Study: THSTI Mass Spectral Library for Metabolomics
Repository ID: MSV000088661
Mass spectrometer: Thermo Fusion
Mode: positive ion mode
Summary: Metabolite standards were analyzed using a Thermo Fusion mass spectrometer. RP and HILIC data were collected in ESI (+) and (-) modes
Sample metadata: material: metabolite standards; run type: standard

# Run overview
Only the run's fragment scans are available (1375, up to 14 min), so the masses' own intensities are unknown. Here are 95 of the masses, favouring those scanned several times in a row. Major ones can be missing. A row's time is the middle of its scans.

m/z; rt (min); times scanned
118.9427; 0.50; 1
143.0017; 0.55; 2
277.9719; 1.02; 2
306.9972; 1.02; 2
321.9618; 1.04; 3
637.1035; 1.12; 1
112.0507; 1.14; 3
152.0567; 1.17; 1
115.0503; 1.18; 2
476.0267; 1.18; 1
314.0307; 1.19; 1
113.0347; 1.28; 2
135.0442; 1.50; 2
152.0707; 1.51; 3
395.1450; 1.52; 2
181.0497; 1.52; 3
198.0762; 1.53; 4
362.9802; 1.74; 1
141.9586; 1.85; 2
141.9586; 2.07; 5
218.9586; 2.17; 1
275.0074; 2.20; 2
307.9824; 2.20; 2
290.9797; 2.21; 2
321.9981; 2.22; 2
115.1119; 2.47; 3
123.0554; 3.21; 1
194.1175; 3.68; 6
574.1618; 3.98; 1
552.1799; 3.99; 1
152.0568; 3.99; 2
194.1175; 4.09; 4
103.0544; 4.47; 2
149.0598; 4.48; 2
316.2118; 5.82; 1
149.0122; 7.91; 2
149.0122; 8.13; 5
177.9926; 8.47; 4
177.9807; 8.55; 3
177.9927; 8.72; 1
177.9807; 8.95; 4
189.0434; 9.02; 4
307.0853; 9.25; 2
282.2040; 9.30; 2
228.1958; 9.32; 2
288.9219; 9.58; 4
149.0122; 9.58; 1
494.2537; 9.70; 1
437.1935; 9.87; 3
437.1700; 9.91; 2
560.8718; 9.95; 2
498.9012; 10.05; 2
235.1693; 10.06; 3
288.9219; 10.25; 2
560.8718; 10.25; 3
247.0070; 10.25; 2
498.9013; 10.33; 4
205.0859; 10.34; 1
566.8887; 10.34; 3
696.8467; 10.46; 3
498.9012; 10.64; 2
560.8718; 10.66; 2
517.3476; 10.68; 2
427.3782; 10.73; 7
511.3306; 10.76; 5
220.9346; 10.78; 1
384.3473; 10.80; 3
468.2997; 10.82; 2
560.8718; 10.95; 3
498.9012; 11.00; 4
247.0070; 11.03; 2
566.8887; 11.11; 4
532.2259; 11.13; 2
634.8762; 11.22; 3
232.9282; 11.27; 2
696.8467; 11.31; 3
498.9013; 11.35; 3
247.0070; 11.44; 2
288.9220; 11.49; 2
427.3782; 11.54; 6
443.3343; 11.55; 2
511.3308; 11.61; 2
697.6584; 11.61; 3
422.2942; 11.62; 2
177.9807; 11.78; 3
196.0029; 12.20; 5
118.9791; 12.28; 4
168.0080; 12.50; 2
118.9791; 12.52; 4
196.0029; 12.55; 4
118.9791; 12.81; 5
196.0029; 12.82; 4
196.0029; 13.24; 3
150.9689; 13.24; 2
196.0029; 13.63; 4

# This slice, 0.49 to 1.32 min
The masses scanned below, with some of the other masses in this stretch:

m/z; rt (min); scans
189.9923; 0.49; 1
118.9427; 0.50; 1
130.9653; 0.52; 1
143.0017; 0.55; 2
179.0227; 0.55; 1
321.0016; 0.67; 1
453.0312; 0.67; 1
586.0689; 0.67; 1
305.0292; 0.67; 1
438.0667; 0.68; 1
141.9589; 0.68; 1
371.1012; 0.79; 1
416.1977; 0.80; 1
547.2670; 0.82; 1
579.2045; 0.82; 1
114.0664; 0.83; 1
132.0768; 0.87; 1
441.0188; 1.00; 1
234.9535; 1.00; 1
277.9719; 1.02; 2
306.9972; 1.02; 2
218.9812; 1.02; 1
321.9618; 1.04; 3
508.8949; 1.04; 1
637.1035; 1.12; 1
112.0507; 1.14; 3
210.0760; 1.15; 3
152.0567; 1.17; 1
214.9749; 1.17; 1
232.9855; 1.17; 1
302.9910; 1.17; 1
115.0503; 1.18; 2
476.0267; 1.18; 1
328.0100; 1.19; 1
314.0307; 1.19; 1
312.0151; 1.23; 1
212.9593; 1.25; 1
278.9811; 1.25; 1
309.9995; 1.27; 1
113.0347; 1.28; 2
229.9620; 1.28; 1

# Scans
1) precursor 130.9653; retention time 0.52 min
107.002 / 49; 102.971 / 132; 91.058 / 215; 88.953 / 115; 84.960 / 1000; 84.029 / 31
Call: Reads as inorganic or metal-containing ion.

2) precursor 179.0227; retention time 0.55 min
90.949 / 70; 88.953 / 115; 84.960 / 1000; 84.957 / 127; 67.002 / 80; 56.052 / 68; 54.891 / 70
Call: Reads as inorganic or metal-containing ion.

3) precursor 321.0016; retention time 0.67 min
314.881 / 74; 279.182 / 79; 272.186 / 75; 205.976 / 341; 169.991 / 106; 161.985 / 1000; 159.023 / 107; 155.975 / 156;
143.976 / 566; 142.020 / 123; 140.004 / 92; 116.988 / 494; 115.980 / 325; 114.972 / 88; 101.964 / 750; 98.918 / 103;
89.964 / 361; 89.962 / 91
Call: Reads as inorganic or metal-containing ion.

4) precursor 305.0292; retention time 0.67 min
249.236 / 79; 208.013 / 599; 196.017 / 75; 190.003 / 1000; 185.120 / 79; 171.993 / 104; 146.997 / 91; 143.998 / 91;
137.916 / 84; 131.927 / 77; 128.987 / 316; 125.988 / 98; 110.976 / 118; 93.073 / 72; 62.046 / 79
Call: Reads as metal adduct ion.

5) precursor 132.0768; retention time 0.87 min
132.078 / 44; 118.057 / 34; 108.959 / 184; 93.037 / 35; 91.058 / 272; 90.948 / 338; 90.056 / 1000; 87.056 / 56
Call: Tentatively Creatine, CN(CC(=O)O)C(=N)N (C4H9N3O2, [M+H]+). Likely class: Carboxylic acids and derivatives.
Annotated peaks: 132.078 C4H10N3O2+ precursor | 90.056 C3H8NO2+ (CH2N2 lost) | 87.056 C3H7N2O+ (CH3NO lost)
Candidates for C4H9N3O2 [M+H]+, with the chance of each: Creatine, CN(CC(=O)O)C(=N)N 0.66 | something else 0.34

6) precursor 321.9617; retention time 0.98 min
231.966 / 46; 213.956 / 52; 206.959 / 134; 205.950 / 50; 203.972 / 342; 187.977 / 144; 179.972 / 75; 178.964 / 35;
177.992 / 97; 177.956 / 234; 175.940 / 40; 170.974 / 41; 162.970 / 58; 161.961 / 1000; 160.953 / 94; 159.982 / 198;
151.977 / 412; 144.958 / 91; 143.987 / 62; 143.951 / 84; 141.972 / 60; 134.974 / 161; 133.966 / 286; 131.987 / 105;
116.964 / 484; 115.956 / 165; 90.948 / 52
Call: Reads as inorganic or metal-containing ion.

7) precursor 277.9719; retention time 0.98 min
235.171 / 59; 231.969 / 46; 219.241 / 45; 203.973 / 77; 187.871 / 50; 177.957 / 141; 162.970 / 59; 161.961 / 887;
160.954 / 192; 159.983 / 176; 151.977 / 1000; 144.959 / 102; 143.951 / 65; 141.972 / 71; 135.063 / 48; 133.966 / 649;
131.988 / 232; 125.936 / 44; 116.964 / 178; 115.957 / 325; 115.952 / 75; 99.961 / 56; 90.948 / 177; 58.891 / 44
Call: Reads as inorganic or metal-containing ion.

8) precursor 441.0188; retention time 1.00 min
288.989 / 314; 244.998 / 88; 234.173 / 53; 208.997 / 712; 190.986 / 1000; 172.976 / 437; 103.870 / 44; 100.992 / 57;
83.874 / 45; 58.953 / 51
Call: Reads as inorganic or metal-containing ion.

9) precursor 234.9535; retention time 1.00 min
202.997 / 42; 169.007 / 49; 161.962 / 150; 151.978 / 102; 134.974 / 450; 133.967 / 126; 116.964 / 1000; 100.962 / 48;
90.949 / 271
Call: Reads as inorganic or metal-containing ion.

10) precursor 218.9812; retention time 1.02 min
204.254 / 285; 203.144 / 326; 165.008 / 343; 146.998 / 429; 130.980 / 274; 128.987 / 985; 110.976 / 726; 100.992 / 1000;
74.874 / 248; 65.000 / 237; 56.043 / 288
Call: Candidate ion formulas, none certain: C3H9O7P2+ 0.28. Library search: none.

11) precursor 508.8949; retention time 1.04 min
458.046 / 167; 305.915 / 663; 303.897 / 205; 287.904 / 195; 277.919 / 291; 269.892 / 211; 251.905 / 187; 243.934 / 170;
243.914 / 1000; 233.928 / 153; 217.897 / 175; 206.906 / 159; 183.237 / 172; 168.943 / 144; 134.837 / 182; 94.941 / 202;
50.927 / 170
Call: Reads as inorganic or metal-containing ion.

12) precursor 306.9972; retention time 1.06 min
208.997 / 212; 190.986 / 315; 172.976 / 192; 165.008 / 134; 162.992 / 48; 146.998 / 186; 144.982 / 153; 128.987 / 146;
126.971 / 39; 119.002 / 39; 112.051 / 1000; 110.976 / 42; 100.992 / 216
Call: Probably not a sample metabolite as such: calcium adduct ion, CaC8H11O10+. A better scan would help confirm this.

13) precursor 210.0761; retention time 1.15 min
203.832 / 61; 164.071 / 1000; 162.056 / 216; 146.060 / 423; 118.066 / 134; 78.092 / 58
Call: Ion C10H12NO4+, likely [M+H]+ of C10H11NO4; structure open.
Annotated peaks: 164.071 C9H10NO2+ (CH2O2 lost) | 162.056 C9H8NO2+ (CH4O2 lost) | 146.060 C9H8NO+ (CH2O2 + H2O lost) | 118.066 C8H8N+ (C2H4O4 lost)

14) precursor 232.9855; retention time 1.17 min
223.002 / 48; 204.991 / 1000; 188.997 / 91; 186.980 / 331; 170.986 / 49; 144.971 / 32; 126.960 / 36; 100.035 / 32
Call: Reads as inorganic or metal-containing ion.

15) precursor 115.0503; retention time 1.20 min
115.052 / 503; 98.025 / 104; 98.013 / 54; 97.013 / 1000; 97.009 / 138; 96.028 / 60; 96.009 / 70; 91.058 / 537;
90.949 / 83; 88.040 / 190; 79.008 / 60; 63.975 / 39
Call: Ion C4H7N2O2+, likely [M+H]+ of C4H6N2O2; structure open. Some main peaks are unassigned, so the spectrum may be mixed.

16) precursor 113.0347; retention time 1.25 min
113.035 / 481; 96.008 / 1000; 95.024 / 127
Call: Ion C4H5N2O2+, likely [M+H]+ of C4H4N2O2; structure open. A better scan would help confirm this.
Annotated peaks: 113.035 C4H5N2O2+ precursor | 96.008 C4H2NO2+ (NH3 lost) | 95.024 C4H3N2O+ (H2O lost)
Candidates for C4H4N2O2 [M+H]+, with the chance of each: Uracil, O=c1cc[nH]c(=O)[nH]1 0.43 | Cellocidin, NC(=O)C#CC(N)=O 0.06 | something else 0.51

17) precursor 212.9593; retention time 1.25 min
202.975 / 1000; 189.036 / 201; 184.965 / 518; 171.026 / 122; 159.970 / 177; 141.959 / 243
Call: Ion formula probably C5H4ClN2NaO2P+. Some main peaks are unassigned, so the spectrum may be mixed.

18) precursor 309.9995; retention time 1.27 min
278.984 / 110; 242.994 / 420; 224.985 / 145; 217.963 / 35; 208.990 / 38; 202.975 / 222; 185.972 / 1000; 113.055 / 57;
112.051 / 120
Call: Candidate ion formulas, none certain: C9H10Cl2N3O5+ 0.60. The first would be C9H9Cl2N3O5 as [M+H]+. Under C9H10Cl2N3O5+: fragments: 242.994 C6H9Cl2N2O4+, 185.972 C4H6Cl2NO3+, 112.051 C4H6N3O+. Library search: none.

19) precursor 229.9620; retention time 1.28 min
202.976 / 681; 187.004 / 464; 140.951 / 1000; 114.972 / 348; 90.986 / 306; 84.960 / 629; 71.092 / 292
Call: Reads as inorganic or metal-containing ion.

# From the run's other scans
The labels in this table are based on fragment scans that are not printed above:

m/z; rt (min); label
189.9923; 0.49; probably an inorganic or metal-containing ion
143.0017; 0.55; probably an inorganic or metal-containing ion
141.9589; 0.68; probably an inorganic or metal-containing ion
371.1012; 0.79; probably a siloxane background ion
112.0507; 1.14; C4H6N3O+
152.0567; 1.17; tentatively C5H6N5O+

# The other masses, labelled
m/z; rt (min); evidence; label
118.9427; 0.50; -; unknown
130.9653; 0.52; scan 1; probably an inorganic or metal-containing ion
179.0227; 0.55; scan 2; probably an inorganic or metal-containing ion
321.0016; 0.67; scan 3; probably an inorganic or metal-containing ion
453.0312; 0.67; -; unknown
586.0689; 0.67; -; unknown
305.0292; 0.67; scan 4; probably a metal adduct ion
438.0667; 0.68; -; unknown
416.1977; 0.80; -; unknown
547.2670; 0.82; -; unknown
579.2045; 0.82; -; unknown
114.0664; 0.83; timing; probably [M+H-H2O]+ of the molecule that gives 132.0768 (tentatively Creatine)
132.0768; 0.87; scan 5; tentatively Creatine, C4H9N3O2 [M+H]+
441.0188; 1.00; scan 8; probably an inorganic or metal-containing ion
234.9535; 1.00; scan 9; probably an inorganic or metal-containing ion
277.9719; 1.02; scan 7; probably an inorganic or metal-containing ion
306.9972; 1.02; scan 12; probably a calcium adduct ion
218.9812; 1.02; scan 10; unknown
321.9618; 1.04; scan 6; probably an inorganic or metal-containing ion
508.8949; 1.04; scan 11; probably an inorganic or metal-containing ion
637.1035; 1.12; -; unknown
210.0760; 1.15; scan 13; probably C10H11NO4 [M+H]+
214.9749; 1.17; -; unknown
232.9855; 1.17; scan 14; probably an inorganic or metal-containing ion
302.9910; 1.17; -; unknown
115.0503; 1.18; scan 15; probably C4H6N2O2 [M+H]+ (the spectrum may be mixed)
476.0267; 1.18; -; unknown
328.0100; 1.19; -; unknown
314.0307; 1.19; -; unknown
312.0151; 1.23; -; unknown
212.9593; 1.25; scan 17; tentatively C5H4ClN2NaO2P+ (the spectrum may be mixed)
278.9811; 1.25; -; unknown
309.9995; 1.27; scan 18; unknown
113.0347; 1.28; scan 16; probably C4H4N2O2 [M+H]+
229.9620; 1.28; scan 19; probably an inorganic or metal-containing ion

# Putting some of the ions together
- At 0.87 min, 2 masses probably come from one molecule, tentatively Creatine (C4H9N3O2): 132.0768 [M+H]+ and 114.0664 [M+H-H2O]+.